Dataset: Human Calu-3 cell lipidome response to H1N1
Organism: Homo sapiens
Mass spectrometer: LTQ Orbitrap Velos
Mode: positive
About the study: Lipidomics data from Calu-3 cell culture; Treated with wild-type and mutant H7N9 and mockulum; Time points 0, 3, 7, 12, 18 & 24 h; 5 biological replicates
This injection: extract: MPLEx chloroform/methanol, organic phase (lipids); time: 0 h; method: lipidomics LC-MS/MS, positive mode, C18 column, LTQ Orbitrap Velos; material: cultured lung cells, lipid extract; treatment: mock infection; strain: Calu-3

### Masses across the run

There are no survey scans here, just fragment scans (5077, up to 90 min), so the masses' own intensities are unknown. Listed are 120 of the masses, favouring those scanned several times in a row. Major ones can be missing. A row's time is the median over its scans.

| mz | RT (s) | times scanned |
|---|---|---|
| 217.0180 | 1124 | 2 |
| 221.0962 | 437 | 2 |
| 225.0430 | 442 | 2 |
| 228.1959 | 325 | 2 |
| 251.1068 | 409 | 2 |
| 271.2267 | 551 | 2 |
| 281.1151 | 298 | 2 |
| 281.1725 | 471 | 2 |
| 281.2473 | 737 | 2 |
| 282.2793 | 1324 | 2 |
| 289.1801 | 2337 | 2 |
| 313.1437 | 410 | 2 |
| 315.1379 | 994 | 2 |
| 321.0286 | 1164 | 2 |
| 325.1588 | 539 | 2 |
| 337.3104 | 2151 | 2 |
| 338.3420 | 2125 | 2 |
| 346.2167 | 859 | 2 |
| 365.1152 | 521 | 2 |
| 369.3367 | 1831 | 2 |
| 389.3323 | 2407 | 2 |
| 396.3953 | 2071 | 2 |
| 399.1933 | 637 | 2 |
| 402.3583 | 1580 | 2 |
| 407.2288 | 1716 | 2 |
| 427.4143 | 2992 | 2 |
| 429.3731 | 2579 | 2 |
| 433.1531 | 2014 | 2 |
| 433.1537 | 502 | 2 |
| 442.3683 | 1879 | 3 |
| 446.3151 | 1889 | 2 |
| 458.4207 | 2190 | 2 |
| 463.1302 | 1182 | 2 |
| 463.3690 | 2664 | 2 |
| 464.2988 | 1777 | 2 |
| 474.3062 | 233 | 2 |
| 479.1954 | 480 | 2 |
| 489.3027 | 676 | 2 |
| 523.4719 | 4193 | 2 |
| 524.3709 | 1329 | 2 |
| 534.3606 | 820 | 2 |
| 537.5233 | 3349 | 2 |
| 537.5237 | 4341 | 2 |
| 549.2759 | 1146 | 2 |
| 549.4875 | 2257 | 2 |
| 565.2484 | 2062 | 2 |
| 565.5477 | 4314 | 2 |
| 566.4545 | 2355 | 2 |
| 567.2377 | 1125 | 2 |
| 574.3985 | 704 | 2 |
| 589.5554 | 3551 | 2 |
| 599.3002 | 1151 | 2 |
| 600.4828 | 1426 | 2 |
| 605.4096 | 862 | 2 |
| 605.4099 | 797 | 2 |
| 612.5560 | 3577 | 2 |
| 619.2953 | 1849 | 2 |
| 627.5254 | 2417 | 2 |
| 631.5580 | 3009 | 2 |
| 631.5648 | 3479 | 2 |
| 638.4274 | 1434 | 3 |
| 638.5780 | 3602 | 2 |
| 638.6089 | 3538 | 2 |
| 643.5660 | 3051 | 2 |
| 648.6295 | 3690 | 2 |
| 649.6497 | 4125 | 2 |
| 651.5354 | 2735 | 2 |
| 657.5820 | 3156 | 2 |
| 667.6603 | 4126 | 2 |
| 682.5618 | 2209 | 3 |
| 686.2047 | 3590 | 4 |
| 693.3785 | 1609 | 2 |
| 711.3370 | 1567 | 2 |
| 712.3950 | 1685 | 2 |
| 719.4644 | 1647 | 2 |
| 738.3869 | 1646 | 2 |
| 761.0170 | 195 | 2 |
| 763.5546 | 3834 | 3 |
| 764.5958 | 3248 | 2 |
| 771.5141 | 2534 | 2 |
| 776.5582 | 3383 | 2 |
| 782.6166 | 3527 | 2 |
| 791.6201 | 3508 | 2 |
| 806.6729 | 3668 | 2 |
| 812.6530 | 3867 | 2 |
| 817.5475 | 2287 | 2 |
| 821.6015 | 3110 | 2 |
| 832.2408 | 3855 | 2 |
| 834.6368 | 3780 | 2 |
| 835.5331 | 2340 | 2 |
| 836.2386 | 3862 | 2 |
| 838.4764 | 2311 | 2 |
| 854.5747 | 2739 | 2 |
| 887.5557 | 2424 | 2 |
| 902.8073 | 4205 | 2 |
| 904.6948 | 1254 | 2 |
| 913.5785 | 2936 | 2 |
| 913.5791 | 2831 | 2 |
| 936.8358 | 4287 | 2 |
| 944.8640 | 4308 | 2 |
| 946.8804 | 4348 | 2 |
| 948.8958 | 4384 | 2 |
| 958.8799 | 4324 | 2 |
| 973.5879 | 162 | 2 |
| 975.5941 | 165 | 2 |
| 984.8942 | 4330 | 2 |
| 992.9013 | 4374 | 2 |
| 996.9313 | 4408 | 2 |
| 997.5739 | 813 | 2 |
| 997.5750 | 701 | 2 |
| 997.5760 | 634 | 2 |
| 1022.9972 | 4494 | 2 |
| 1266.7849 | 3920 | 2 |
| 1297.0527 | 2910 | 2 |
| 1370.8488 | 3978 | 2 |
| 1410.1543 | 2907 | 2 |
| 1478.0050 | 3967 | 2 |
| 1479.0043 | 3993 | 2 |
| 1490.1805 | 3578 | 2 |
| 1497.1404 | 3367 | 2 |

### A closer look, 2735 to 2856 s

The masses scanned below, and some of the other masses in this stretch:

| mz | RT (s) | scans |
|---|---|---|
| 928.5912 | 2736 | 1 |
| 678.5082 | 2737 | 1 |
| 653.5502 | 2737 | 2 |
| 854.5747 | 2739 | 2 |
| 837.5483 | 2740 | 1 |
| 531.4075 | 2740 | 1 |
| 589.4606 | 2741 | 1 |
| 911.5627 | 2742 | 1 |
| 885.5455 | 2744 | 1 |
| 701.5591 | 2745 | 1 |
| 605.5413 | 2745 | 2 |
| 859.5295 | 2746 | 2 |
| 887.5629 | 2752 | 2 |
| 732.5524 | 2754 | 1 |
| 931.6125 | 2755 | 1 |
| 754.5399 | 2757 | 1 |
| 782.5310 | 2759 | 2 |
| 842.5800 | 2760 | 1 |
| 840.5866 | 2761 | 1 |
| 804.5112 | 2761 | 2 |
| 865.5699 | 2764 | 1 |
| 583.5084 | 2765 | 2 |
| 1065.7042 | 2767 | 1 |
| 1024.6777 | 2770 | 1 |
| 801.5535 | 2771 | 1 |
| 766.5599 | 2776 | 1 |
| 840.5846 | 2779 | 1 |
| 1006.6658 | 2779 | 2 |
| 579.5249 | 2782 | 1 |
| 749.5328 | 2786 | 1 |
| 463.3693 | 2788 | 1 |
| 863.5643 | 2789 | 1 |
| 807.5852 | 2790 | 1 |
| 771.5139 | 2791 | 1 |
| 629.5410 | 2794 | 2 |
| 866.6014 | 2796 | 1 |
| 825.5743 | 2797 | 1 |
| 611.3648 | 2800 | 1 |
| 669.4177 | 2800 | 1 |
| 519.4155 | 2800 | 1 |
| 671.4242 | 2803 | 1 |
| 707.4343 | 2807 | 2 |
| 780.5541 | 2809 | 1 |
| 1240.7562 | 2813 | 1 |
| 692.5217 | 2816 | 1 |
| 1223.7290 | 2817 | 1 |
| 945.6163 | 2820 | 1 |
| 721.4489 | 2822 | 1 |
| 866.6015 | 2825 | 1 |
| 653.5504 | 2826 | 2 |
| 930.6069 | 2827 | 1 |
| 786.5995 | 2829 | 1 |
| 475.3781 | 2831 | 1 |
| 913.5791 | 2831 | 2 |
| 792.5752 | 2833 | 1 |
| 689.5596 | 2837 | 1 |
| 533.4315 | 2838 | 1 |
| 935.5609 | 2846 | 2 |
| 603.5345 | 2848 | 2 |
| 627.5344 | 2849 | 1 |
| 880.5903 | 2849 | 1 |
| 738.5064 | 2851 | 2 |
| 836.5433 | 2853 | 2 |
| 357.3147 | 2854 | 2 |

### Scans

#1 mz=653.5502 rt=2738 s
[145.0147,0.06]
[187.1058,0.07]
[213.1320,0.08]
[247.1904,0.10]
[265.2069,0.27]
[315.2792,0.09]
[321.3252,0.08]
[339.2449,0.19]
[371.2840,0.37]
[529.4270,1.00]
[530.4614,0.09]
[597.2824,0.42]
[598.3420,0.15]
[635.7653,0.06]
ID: Ion formula C43H73O4+; adduct and structure open. This scan alone may not settle the call.

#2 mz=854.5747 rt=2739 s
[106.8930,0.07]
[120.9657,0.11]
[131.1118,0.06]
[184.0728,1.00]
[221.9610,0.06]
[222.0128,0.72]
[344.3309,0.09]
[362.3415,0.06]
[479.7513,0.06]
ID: Tentative composition C43H85NO13P+. Another ion of the same compound would help confirm this.
Peak formulas, by exact mass:
  184.0728 = C5H15NO4P+
  344.3309 = C24H42N+
  362.3415 = C24H44NO+

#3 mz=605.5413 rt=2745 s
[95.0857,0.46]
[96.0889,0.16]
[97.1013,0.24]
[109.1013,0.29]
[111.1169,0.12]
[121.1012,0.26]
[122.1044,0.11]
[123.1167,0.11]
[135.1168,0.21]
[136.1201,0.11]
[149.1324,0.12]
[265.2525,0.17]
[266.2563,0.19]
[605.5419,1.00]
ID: Fragments with one fitting formula: 149.1324 C11H17+, 135.1168 C10H15+, 123.1167 C9H15+, 121.1012 C9H13+, 111.1169 C8H15+, 109.1013 C8H13+, 97.1013 C7H13+, 95.0857 C7H11+.

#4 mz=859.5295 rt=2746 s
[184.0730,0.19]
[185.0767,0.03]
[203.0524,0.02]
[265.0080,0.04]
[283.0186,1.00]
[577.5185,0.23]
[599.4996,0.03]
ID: C43H81NaO13P+; most likely C43H81O13P as [M+Na]+. No structure assigned. Class: Glycerophospholipids.
Peak formulas, by exact mass:
  265.0080 = C6H11NaO8P+
  283.0186 = C6H13NaO9P+

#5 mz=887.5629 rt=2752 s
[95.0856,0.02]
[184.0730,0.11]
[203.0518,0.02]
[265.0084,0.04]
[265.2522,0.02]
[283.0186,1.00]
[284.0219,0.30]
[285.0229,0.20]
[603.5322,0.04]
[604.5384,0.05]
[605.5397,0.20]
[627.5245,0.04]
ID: C45H85NaO13P+; most likely C45H85O13P as [M+Na]+. No structure assigned. This scan alone may not settle the call.
Peak formulas, by exact mass:
  283.0186 = C6H13NaO9P+

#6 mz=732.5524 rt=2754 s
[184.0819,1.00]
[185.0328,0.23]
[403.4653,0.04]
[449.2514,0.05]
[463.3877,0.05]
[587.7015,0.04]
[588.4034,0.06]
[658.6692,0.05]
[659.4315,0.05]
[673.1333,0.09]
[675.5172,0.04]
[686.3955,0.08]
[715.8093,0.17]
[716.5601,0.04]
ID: Tentative composition C40H79NO8P+.

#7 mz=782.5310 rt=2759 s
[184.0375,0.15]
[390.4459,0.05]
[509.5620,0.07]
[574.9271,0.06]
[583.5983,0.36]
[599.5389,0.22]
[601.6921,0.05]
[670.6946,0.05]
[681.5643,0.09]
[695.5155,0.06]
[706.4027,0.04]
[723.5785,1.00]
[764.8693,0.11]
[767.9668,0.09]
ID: Tentative composition C41H78NNaO9P+.

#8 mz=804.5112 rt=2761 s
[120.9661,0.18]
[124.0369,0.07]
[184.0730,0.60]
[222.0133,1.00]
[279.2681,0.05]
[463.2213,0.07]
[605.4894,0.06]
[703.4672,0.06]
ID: Tentative composition C43H76NNaO9P+.
Peak formulas, by exact mass:
  124.0369 = C4H7NNaO2+
  222.0133 = C4H10NNaO6P+
  279.2681 = C19H35O+
  463.2213 = C23H37NaO6P+

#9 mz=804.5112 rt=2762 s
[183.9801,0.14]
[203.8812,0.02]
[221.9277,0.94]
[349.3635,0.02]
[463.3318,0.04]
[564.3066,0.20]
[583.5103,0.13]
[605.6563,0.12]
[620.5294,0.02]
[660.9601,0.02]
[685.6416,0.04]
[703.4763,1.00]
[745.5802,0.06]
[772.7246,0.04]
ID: Tentative composition C43H76NNaO9P+. Another ion of the same compound would help confirm this.

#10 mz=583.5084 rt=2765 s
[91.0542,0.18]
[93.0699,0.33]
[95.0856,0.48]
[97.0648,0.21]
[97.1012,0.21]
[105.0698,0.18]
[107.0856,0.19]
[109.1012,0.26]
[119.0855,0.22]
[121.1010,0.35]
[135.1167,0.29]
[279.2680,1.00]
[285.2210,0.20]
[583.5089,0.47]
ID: Tentative composition C39H67O3+.
Peak formulas, by exact mass:
  91.0542 = C7H7+
  93.0699 = C7H9+
  95.0856 = C7H11+
  97.0648 = C6H9O+
  97.1012 = C7H13+
  105.0698 = C8H9+
  107.0856 = C8H11+
  109.1012 = C8H13+
  119.0855 = C9H11+
  121.1010 = C9H13+
  135.1167 = C10H15+
  279.2680 = C19H35O+
  285.2210 = C20H29O+
  583.5089 = precursor

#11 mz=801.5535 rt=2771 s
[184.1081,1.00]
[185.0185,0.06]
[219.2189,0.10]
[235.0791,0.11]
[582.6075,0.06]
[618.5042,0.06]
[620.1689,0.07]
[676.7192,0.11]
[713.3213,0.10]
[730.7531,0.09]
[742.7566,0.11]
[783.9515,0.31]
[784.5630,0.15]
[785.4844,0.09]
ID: Tentative composition C48H73N4O6+. Another ion of the same compound would help confirm this.
Peak formulas, by exact mass:
  184.1081 = C8H14N3O2+
  185.0185 = C6H5N2O5+
  618.5042 = C45H64N+

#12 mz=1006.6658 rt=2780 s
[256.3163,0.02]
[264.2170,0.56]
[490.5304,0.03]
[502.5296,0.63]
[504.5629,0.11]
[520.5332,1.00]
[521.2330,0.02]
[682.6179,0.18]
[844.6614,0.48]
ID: Tentative composition C52H96NO17+. This scan alone may not settle the call.

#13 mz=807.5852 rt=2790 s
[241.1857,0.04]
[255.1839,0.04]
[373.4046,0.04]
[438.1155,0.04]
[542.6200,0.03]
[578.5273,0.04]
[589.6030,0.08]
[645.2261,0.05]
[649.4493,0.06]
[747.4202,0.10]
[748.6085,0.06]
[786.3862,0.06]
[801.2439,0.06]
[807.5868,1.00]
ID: Tentative composition C42H84N2O10P+. This scan alone may not settle the call.

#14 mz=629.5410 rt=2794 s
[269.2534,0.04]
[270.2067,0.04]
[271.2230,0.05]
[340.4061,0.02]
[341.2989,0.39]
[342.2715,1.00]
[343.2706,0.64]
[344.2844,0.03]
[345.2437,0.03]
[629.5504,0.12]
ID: Tentative composition C41H71O4+. The selected precursor is its M+2 isotope peak.

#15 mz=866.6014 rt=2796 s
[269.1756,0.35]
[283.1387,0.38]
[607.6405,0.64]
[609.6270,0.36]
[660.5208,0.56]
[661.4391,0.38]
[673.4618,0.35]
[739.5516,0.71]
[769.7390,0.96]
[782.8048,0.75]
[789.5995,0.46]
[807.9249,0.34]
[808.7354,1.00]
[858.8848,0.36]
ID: Tentative composition C47H85N3O9P+. Another ion of the same compound would help confirm this.

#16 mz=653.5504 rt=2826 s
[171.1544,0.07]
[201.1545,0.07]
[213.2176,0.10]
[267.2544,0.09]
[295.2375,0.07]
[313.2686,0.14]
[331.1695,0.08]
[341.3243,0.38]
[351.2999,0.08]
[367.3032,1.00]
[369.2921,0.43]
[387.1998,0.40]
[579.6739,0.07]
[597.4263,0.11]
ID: Tentative composition C43H73O4+. This scan alone may not settle the call.

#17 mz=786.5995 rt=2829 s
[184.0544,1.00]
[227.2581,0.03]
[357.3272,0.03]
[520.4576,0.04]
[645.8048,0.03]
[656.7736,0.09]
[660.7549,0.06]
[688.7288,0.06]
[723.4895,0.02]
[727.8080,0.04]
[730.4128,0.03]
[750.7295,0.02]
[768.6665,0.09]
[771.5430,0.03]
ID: Tentative composition C44H85NO8P+. Much of the strong signal is not assigned to this ion.

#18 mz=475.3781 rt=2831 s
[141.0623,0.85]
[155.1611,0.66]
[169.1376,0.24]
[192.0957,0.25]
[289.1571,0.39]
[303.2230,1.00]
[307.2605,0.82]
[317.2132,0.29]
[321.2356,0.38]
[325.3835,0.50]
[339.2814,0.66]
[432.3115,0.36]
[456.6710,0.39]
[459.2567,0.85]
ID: Tentative composition C30H51O4+. This scan alone may not settle the call.

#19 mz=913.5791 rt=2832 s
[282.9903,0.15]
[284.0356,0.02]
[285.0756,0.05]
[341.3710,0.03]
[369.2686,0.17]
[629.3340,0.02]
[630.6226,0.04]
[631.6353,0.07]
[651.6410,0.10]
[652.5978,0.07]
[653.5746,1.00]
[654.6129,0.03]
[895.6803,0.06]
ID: Tentative composition C49H86O13P+. This scan alone may not settle the call.

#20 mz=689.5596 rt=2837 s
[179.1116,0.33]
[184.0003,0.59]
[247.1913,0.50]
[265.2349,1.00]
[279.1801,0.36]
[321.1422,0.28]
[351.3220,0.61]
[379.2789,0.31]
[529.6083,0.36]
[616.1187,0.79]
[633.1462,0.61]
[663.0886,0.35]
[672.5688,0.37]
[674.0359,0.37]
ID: Reads as inorganic or metal-containing ion. This scan alone may not settle the call.

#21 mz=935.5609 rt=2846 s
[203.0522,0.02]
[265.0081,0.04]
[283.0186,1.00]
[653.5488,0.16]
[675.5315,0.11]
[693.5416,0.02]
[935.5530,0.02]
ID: [M+Na]+ of PI 40:5, C49H85O13P.
Peak formulas, by exact mass:
  265.0081 = C6H11NaO8P+
  283.0186 = C6H13NaO9P+
  935.5530 = precursor

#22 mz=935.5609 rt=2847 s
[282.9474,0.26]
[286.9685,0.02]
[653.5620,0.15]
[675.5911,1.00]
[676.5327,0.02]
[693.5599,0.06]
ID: [M+Na]+ of PI 40:5, C49H85O13P. This scan alone may not settle the call.
Peak formulas, by exact mass:
  282.9474 = C6H4O11P+

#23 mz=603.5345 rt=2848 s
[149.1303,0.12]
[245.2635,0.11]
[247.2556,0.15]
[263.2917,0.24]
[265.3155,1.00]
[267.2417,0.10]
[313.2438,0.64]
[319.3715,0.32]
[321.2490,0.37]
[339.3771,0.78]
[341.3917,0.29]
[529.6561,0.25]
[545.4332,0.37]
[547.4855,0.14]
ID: Tentative composition C39H71O4+.

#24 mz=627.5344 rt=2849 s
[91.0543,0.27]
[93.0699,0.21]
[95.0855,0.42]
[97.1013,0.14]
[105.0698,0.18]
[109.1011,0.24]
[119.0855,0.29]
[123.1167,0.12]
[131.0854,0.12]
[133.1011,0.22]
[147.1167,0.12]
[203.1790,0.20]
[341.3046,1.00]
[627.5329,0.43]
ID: Tentative composition C41H71O4+.
Peak formulas, by exact mass:
  91.0543 = C7H7+
  93.0699 = C7H9+
  95.0855 = C7H11+
  97.1013 = C7H13+
  105.0698 = C8H9+
  109.1011 = C8H13+
  119.0855 = C9H11+
  123.1167 = C9H15+
  131.0854 = C10H11+
  133.1011 = C10H13+
  147.1167 = C11H15+
  203.1790 = C15H23+
  341.3046 = C21H41O3+
  627.5329 = precursor

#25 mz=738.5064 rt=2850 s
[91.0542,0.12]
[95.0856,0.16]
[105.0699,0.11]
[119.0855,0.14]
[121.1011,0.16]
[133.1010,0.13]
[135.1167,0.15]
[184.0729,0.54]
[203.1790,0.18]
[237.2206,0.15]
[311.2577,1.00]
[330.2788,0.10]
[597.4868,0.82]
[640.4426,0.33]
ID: Ion formula C41H73NO8P+; adduct and structure open. Class: Glycerophospholipids.
Peak formulas, by exact mass:
  91.0542 = C7H7+
  95.0856 = C7H11+
  105.0699 = C8H9+
  119.0855 = C9H11+
  121.1011 = C9H13+
  133.1010 = C10H13+
  135.1167 = C10H15+
  184.0729 = C5H15NO4P+
  203.1790 = C15H23+
  237.2206 = C16H29O+
  311.2577 = C19H35O3+
  330.2788 = C22H36NO+
  597.4868 = C39H65O4+

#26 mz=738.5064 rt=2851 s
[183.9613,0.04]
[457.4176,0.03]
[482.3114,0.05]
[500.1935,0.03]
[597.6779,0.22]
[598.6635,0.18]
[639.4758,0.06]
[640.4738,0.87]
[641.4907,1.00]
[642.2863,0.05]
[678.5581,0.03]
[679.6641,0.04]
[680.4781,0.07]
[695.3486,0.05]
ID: Ion formula C41H73NO8P+; adduct and structure open. This scan alone may not settle the call.

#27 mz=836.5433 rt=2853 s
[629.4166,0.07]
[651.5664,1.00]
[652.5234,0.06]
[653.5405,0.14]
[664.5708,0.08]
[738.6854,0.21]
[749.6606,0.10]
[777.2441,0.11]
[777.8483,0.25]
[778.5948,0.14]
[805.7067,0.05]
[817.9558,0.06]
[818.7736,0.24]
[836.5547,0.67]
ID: Ion formula C46H79NO10P+; adduct and structure open. This scan alone may not settle the call.

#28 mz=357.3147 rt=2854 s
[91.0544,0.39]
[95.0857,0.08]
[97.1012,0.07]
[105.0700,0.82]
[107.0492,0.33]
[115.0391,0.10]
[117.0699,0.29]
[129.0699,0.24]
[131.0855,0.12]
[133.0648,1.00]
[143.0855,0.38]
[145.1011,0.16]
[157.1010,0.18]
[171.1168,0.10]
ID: Tentative composition C25H41O+.
Peak formulas, by exact mass:
  91.0544 = C7H7+
  95.0857 = C7H11+
  97.1012 = C7H13+
  105.0700 = C8H9+
  107.0492 = C7H7O+
  117.0699 = C9H9+
  129.0699 = C10H9+
  131.0855 = C10H11+
  133.0648 = C9H9O+
  143.0855 = C11H11+
  145.1011 = C11H13+
  157.1010 = C12H13+
  171.1168 = C13H15+

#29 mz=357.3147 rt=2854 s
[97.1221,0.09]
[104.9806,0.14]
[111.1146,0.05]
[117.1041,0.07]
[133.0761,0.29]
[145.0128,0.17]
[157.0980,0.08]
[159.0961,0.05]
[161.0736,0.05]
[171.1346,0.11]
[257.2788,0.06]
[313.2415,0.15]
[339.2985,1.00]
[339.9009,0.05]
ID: Tentative composition C25H41O+. This scan alone may not settle the call. Much of the strong signal is not assigned to this ion.

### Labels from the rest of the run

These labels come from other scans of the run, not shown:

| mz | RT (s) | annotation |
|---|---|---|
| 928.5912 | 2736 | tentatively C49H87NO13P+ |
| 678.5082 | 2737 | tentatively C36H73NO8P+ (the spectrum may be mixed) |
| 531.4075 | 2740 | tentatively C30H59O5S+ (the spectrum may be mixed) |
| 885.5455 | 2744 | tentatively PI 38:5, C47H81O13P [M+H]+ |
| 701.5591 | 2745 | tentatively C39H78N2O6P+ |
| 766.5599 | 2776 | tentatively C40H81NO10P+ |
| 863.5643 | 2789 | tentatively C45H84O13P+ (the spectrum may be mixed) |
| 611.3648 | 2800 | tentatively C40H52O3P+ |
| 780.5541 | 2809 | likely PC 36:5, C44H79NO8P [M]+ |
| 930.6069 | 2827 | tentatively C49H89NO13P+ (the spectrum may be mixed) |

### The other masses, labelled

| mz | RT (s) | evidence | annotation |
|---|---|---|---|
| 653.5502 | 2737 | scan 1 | probably C43H73O4+ |
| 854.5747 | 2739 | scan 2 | tentatively C43H85NO13P+ |
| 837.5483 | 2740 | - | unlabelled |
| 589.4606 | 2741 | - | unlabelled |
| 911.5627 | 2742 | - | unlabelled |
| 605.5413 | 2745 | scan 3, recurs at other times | unlabelled (perhaps background, or a peak's tail) |
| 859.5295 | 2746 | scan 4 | probably C43H81O13P [M+Na]+ |
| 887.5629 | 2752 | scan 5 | probably C45H85O13P [M+Na]+ |
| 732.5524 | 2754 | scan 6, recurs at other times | tentatively C40H79NO8P+ (perhaps background, or a peak's tail) |
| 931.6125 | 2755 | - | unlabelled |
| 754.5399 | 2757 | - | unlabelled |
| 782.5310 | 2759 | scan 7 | tentatively C41H78NNaO9P+ |
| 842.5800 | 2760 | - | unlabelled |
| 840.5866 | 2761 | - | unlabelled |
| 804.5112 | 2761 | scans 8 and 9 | tentatively C43H76NNaO9P+ |
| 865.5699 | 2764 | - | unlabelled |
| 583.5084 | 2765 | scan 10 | tentatively C39H67O3+ |
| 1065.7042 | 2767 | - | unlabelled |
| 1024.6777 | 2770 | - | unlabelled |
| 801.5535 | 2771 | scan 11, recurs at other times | tentatively C48H73N4O6+ (perhaps background, or a peak's tail) |
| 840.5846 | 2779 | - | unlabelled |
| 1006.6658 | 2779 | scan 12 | tentatively C52H96NO17+ |
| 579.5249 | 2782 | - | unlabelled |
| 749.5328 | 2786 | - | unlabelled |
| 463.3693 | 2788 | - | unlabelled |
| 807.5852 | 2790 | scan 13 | tentatively C42H84N2O10P+ |
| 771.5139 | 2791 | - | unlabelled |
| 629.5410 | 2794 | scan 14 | perhaps an isotope peak of C41H71O4+ |
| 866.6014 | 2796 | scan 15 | tentatively C47H85N3O9P+ |
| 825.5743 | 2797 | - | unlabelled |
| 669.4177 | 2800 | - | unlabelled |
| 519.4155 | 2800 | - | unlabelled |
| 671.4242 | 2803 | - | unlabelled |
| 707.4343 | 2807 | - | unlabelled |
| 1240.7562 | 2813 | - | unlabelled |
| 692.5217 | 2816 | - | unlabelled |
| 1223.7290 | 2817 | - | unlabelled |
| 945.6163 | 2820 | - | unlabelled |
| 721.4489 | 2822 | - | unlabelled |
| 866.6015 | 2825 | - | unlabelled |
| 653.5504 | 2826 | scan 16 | tentatively C43H73O4+ |
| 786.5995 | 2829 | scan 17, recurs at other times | tentatively C44H85NO8P+ (the spectrum may be mixed) (perhaps background, or a peak's tail) |
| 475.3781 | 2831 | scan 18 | tentatively C30H51O4+ |
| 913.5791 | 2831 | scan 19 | tentatively C49H86O13P+ |
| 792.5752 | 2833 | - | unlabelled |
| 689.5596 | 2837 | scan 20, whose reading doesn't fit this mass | unlabelled |
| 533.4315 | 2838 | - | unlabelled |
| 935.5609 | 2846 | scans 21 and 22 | PI 40:5, C49H85O13P [M+Na]+ |
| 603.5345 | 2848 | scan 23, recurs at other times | tentatively C39H71O4+ (perhaps background, or a peak's tail) |
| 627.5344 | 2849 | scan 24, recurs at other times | tentatively C41H71O4+ (perhaps background, or a peak's tail) |
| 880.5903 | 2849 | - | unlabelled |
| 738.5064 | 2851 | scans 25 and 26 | C41H73NO8P+ |
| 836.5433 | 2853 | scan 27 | probably C46H79NO10P+ |
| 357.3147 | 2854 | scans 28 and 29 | tentatively C25H41O+ |